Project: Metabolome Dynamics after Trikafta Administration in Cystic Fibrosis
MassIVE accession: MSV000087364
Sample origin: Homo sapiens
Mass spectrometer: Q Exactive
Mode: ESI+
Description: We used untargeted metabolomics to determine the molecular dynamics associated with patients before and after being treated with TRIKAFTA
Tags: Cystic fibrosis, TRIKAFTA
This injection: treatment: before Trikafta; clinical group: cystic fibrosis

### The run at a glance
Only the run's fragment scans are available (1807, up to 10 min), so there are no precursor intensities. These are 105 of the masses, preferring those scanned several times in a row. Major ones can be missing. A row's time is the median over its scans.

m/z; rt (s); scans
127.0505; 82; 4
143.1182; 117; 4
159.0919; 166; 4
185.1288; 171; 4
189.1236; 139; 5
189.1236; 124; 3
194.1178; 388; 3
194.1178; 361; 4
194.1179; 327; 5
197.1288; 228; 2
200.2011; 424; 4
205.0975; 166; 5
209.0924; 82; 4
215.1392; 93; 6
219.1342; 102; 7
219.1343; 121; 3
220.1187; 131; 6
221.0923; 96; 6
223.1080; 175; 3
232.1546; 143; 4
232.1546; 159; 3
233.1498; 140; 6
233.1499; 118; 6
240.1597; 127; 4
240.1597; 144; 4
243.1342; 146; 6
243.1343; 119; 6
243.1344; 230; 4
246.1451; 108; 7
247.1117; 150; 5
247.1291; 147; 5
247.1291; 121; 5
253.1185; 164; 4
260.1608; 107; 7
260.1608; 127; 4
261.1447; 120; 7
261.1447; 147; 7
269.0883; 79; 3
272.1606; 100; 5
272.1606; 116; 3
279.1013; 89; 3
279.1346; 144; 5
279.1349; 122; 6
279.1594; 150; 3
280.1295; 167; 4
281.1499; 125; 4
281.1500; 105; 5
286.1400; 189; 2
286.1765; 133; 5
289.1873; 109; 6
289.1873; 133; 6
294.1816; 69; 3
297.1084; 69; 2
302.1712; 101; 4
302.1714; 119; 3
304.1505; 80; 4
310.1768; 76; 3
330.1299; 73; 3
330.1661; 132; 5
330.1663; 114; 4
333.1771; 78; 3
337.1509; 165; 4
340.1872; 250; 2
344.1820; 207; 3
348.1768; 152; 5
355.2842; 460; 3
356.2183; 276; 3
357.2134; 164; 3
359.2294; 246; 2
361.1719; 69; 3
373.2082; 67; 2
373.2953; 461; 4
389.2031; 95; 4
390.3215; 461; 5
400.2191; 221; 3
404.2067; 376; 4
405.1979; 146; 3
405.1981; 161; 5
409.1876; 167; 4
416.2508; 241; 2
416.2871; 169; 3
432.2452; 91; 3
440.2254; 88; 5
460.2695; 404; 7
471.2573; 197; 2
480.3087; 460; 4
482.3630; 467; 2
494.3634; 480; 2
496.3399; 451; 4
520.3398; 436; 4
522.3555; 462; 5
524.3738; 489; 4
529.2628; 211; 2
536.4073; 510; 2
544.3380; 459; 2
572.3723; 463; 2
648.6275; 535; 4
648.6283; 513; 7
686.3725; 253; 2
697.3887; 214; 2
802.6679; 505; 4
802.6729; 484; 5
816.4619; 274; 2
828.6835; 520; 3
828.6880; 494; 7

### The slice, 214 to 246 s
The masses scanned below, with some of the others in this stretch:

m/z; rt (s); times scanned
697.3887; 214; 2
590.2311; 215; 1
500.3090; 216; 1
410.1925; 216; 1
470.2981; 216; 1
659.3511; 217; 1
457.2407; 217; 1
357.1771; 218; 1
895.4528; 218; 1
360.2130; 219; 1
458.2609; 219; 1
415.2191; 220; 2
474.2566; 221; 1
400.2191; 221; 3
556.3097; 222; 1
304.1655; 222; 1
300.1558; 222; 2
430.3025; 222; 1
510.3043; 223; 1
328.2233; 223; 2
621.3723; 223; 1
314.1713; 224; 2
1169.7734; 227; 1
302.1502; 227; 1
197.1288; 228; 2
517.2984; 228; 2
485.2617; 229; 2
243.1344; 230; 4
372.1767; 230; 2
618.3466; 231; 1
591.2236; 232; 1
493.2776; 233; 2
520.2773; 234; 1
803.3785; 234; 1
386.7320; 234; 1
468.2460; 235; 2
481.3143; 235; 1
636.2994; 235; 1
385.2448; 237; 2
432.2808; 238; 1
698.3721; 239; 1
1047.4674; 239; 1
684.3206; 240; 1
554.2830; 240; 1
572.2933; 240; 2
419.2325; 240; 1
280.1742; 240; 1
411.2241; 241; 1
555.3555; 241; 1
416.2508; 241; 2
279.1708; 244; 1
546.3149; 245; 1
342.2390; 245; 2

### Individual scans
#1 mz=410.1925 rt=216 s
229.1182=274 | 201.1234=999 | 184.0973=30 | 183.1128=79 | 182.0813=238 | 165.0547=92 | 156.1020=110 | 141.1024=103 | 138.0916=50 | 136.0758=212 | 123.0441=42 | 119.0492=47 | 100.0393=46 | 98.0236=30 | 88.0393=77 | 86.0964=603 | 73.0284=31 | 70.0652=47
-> Assigned product ions: 229.1182 C10H17N2O4+, 201.1234 C9H17N2O3+, 86.0964 C5H12N+. Tentatively Asp-Ile-Tyr, CCC(C)C(NC(=O)C(N)CC(=O)O)C(=O)NC(Cc1ccc(O)cc1)C(=O)O or a related isomer (C19H27N3O7, [M+H]+).
Structure candidates for C19H27N3O7 [M+H]+, most likely first: Asp-Ile-Tyr, CCC(C)C(NC(=O)C(N)CC(=O)O)C(=O)NC(Cc1ccc(O)cc1)C(=O)O 0.32; Asp-Leu-Tyr, CC(C)CC(NC(=O)C(N)CC(=O)O)C(=O)NC(Cc1ccc(O)cc1)C(=O)O 0.08; other 0.60

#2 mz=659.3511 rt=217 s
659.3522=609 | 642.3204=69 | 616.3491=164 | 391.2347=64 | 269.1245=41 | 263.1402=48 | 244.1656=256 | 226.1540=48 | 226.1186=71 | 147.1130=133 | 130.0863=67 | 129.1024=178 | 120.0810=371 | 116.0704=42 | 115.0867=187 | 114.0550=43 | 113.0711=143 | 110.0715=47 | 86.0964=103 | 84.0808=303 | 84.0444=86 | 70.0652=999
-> Small ions: 129.1024 C6H13N2O+, 120.0810 C8H10N+, 115.0867 C5H11N2O+, 84.0808 C5H10N+, 70.0652 C4H8N+.

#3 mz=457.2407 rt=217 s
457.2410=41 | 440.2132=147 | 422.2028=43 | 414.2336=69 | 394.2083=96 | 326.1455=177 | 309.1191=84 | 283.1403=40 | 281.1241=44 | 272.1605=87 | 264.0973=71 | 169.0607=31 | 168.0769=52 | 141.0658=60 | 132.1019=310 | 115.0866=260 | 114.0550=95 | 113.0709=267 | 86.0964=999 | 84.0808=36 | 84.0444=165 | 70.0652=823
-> Losses from the precursor: NH3 to 440.2132. Fragment formulas: 86.0964 C5H12N+, 70.0652 C4H8N+. Best ion formula, uncertain: C19H33N6O7+.

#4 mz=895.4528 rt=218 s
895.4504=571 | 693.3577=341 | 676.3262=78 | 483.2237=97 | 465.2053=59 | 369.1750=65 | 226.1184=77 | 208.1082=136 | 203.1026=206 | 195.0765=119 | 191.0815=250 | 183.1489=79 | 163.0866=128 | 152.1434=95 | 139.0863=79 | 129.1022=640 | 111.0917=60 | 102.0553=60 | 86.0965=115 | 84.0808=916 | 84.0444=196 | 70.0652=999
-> Fragment formulas: 191.0815 C10H11N2O2+, 129.1022 C6H13N2O+, 84.0808 C5H10N+, 70.0652 C4H8N+. Ion C39H63N10O14+, likely [M+H]+ of C39H62N10O14; structure open.

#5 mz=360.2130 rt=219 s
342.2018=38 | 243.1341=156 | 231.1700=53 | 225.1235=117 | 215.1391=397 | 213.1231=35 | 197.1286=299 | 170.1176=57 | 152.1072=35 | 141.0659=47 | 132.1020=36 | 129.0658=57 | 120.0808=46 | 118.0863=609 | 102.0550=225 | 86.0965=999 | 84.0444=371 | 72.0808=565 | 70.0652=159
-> Tentatively Glu-Ile-Val, CCC(C)C(NC(=O)C(N)CCC(=O)O)C(=O)NC(C(=O)O)C(C)C or a related isomer (C16H29N3O6, [M+H]+).
Structure candidates for C16H29N3O6 [M+H]+, most likely first: Glu-Ile-Val, CCC(C)C(NC(=O)C(N)CCC(=O)O)C(=O)NC(C(=O)O)C(C)C 0.34; Glu-Leu-Val, CC(C)CC(NC(=O)C(N)CCC(=O)O)C(=O)NC(C(=O)O)C(C)C 0.09; other 0.57

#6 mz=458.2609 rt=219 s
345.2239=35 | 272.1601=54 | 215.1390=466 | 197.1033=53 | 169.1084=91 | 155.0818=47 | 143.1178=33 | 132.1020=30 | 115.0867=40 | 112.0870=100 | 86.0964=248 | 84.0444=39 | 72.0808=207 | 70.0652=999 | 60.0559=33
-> Fragments: 215.1390 C10H19N2O3+, 86.0964 C5H12N+, 72.0808 C4H10N+, 70.0652 C4H8N+. Best ion formula, uncertain: C20H36N5O7+.

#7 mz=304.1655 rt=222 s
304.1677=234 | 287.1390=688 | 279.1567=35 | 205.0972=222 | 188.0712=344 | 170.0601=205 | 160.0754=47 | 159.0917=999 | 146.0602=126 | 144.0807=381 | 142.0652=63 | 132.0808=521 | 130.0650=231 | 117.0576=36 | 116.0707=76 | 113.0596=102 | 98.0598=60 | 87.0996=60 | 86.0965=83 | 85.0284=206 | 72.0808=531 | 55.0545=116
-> Losses from the precursor: NH3 to 287.1390. Fragment formulas: 287.1390 C16H19N2O3+, 188.0712 C11H10NO2+, 159.0917 C10H11N2+, 144.0807 C10H10N+, 132.0808 C9H10N+, 72.0808 C4H10N+. Likely tryptophylvaline, CC(C)C(NC(=O)C(N)Cc1c[nH]c2ccccc12)C(=O)O or a close isomer (C16H21N3O3, [M+H]+).

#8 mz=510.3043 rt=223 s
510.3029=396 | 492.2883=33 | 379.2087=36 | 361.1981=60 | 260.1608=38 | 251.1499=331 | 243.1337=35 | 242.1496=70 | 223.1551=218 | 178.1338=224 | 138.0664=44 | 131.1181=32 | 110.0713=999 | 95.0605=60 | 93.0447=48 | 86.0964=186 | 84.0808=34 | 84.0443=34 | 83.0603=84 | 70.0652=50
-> Fragment formulas: 178.1338 C10H16N3+, 110.0713 C5H8N3+, 86.0964 C5H12N+. Ion C23H40N7O6+, likely [M+H]+ of C23H39N7O6; structure open.

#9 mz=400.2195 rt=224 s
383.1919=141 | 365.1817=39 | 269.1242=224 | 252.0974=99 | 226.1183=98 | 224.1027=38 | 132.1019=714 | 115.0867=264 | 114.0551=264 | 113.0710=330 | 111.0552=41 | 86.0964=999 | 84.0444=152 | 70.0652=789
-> Losses from the precursor: NH3 to 383.1919. Fragments: 132.1019 C6H14NO2+, 115.0867 C5H11N2O+, 114.0551 C5H8NO2+, 113.0710 C5H9N2O+, 86.0964 C5H12N+, 70.0652 C4H8N+. Ion C17H30N5O6+, likely [M+H]+ of C17H29N5O6; structure open.
Structure candidates for C17H29N5O6 [M+H]+, most likely first: CC(C)CC(NC(=O)C(CCCNC(N)=O)NC(=O)C1CCC(=O)N1)C(=O)O (in silico) 0.09; CCC(C)C(NC(=O)C(CCCNC(N)=O)NC(=O)C1CCC(=O)N1)C(=O)O (in silico) 0.07; other 0.84

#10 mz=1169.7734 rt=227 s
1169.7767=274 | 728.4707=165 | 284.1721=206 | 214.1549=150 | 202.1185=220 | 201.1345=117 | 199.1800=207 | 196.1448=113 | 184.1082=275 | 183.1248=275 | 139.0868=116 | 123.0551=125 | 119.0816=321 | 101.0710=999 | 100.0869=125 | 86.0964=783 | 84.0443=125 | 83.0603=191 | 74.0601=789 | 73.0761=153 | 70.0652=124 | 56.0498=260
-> Small ions: 119.0816 C4H11N2O2+, 101.0710 C4H9N2O+, 86.0964 C5H12N+, 74.0601 C3H8NO+, 56.0498 C3H6N+.

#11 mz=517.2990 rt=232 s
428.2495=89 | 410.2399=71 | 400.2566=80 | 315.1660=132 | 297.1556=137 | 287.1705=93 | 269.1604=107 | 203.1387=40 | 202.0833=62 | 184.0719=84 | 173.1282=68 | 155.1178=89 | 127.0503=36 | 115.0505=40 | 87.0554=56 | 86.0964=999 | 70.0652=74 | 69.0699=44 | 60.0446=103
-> Assigned product ions: 428.2495 C19H34N5O6+, 315.1660 C13H23N4O5+, 287.1705 C12H23N4O4+, 155.1178 C8H15N2O+, 86.0964 C5H12N+, 60.0446 C2H6NO+. Best ion formula, uncertain: C22H41N6O8+.

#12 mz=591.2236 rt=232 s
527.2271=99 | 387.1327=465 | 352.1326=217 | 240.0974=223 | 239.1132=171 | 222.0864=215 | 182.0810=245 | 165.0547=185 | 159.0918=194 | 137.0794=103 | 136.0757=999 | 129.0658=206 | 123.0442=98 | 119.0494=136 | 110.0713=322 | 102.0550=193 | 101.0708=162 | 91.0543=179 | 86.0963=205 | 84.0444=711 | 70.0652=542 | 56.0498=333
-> Assigned product ions: 136.0757 C8H10NO+, 84.0444 C4H6NO+, 70.0652 C4H8N+, 56.0498 C3H6N+. Ion C26H35N6O8S+, likely [M+H]+ of C26H34N6O8S; structure open.
Structure candidates for C26H34N6O8S [M+H]+, most likely first: CS(=O)CCC(NC(=O)C(CCC(N)=O)NC(=O)C1CCC(=O)N1)C(=O)NC(Cc1c[nH]c2ccccc12)C(=O)O (in silico) 0.17; other 0.83

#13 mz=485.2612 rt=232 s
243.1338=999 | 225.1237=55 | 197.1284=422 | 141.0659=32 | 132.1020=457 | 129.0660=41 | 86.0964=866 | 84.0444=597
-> Assigned product ions: 243.1338 C11H19N2O4+, 225.1237 C11H17N2O3+, 197.1284 C10H17N2O2+, 132.1020 C6H14NO2+, 86.0964 C5H12N+, 84.0444 C4H6NO+. Best ion formula, uncertain: C22H37N4O8+.

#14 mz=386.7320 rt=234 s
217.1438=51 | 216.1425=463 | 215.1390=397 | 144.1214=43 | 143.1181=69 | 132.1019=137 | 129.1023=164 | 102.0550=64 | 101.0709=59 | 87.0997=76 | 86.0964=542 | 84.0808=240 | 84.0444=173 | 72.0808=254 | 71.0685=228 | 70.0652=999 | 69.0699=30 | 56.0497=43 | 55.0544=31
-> Small ions: 86.0964 C5H12N+, 84.0808 C5H10N+, 84.0444 C4H6NO+, 72.0808 C4H10N+, 70.0652 C4H8N+.

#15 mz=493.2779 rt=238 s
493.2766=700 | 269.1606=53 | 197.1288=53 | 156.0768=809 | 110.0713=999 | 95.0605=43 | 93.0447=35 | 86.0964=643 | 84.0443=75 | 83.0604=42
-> Assigned ions: 156.0768 C6H10N3O2+, 110.0713 C5H8N3+. Best ion formula, uncertain: C23H37N6O6+.

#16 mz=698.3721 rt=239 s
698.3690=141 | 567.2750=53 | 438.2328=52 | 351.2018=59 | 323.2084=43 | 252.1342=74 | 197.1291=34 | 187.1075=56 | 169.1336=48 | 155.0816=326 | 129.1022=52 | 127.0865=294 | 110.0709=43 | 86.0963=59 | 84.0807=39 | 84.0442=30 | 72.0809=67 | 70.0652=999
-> Fragments: 252.1342 C12H18N3O3+, 155.0816 C7H11N2O2+, 127.0865 C6H11N2O+, 70.0652 C4H8N+. Ion C31H52N7O11+, likely [M+H]+ of C31H51N7O11; structure open. Likely class: Polypeptides.
Structure candidates for C31H51N7O11 [M+H]+, most likely first: CCC(C)C(NC(=O)C(CCC(=O)O)NC(=O)C(CO)NC(=O)C(NC(=O)C1CCCN1C(=O)C1CCCN1C(=O)CN)C(C)C)C(=O)O (in silico) 0.07; CC(C)CC(NC(=O)C(CCC(=O)O)NC(=O)C(CO)NC(=O)C(NC(=O)C1CCCN1C(=O)C1CCCN1C(=O)CN)C(C)C)C(=O)O (in silico) 0.06; other 0.87

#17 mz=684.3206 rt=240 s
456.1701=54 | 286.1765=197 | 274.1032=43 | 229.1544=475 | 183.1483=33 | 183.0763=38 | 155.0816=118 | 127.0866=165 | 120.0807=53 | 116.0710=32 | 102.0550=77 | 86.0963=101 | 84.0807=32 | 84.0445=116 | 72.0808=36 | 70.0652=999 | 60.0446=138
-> Assigned product ions: 229.1544 C11H21N2O3+, 127.0866 C6H11N2O+, 70.0652 C4H8N+. Ion C29H46N7O12+, likely [M+H]+ of C29H45N7O12; structure open.

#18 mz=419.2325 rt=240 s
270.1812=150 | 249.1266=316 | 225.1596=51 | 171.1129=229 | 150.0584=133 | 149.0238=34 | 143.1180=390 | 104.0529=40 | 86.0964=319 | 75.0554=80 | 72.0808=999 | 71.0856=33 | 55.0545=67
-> Assigned product ions: 249.1266 C10H21N2O3S+, 143.1180 C7H15N2O+, 86.0964 C5H12N+, 72.0808 C4H10N+. Ion C18H35N4O5S+, likely [M+H]+ of C18H34N4O5S; structure open.
Structure candidates for C18H34N4O5S [M+H]+, most likely first: CCC(C)C(NC(=O)CN)C(=O)NC(C(=O)NC(CCSC)C(=O)O)C(C)C (in silico) 0.19; other 0.81

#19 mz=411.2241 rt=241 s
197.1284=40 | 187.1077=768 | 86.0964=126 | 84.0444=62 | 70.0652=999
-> Fragment formulas: 187.1077 C8H15N2O3+, 86.0964 C5H12N+, 84.0444 C4H6NO+, 70.0652 C4H8N+. Ion C19H31N4O6+, likely [M+H]+ of C19H30N4O6; structure open.

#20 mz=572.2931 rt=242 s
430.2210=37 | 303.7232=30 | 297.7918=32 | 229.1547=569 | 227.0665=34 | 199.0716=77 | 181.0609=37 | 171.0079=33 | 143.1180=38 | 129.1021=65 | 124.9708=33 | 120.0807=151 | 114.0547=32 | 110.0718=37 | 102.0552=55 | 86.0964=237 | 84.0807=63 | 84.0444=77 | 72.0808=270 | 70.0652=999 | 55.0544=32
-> Assigned ions: 229.1547 C11H21N2O3+, 70.0652 C4H8N+. Tentatively CCC(C)C(N)C(=O)N1CCCC1C(=O)NC(CCC(=O)O)C(=O)NC(CC(=O)O)C(=O)NC(C(=O)O)C(C)C or a related isomer (C25H41N5O10, [M+H]+).

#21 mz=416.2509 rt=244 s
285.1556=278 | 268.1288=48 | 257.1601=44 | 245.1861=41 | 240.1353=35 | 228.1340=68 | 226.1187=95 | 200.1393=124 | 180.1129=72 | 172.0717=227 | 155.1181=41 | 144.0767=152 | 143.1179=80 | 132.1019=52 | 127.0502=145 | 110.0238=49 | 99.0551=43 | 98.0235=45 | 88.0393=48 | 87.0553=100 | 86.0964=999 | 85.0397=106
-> Assigned product ions: 285.1556 C12H21N4O4+, 172.0717 C6H10N3O3+, 144.0767 C5H10N3O2+, 86.0964 C5H12N+. Ion C18H34N5O6+, likely [M+H]+ of C18H33N5O6; structure open.

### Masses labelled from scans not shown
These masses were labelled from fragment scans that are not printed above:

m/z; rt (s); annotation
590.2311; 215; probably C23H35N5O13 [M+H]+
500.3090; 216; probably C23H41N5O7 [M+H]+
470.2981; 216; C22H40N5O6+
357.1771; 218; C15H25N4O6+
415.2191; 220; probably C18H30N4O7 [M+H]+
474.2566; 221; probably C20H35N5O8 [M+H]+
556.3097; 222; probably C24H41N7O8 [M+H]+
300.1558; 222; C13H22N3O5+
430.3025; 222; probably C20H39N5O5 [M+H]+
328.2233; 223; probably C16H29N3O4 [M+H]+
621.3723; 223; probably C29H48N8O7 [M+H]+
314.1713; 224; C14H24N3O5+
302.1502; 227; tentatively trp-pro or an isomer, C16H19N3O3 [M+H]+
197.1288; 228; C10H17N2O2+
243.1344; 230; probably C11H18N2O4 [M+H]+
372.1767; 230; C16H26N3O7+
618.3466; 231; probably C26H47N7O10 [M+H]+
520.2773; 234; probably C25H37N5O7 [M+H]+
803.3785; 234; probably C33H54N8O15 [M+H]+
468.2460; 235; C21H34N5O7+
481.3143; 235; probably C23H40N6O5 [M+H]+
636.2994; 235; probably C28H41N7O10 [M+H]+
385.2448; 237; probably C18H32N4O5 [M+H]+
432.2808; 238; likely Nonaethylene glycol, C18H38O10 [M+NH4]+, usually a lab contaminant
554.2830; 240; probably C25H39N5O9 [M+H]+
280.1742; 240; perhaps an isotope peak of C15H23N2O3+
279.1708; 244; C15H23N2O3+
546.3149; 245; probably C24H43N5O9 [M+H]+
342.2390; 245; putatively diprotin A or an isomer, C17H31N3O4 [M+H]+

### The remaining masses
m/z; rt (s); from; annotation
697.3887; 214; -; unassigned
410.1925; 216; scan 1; tentatively Asp-Ile-Tyr or an isomer, C19H27N3O7 [M+H]+
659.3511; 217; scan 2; unassigned
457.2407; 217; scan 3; tentatively C19H33N6O7+
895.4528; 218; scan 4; probably C39H62N10O14 [M+H]+
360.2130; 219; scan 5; tentatively Glu-Ile-Val or an isomer, C16H29N3O6 [M+H]+
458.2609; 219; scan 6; tentatively C20H36N5O7+
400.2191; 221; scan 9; probably C17H29N5O6 [M+H]+
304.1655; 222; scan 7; likely tryptophylvaline or an isomer, C16H21N3O3 [M+H]+
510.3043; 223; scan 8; probably C23H39N7O6 [M+H]+
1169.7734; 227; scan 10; unassigned
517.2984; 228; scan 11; tentatively C22H41N6O8+
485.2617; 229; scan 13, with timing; probably [2M+H]+ of the molecule that gives 243.1344 (C11H18N2O4)
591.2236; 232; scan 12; probably C26H34N6O8S [M+H]+
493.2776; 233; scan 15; tentatively C23H37N6O6+
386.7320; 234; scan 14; unassigned
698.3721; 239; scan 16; probably C31H51N7O11 [M+H]+
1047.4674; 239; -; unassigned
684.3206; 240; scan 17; probably C29H45N7O12 [M+H]+
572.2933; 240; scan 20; tentatively CCC(C)C(N)C(=O)N1CCCC1C(=O)NC(CCC(=O)O)C(=O)NC(CC(=O)O)C(=O)NC(C(=O)O)C(C)C or an isomer, C25H41N5O10 [M+H]+
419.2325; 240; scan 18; probably C18H34N4O5S [M+H]+
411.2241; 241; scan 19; probably C19H30N4O6 [M+H]+
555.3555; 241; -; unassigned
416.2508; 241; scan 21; probably C18H33N5O6 [M+H]+

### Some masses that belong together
- At 230 s, 2 masses probably come from one molecule, C11H18N2O4: 243.1344 [M+H]+ and 485.2617 [2M+H]+.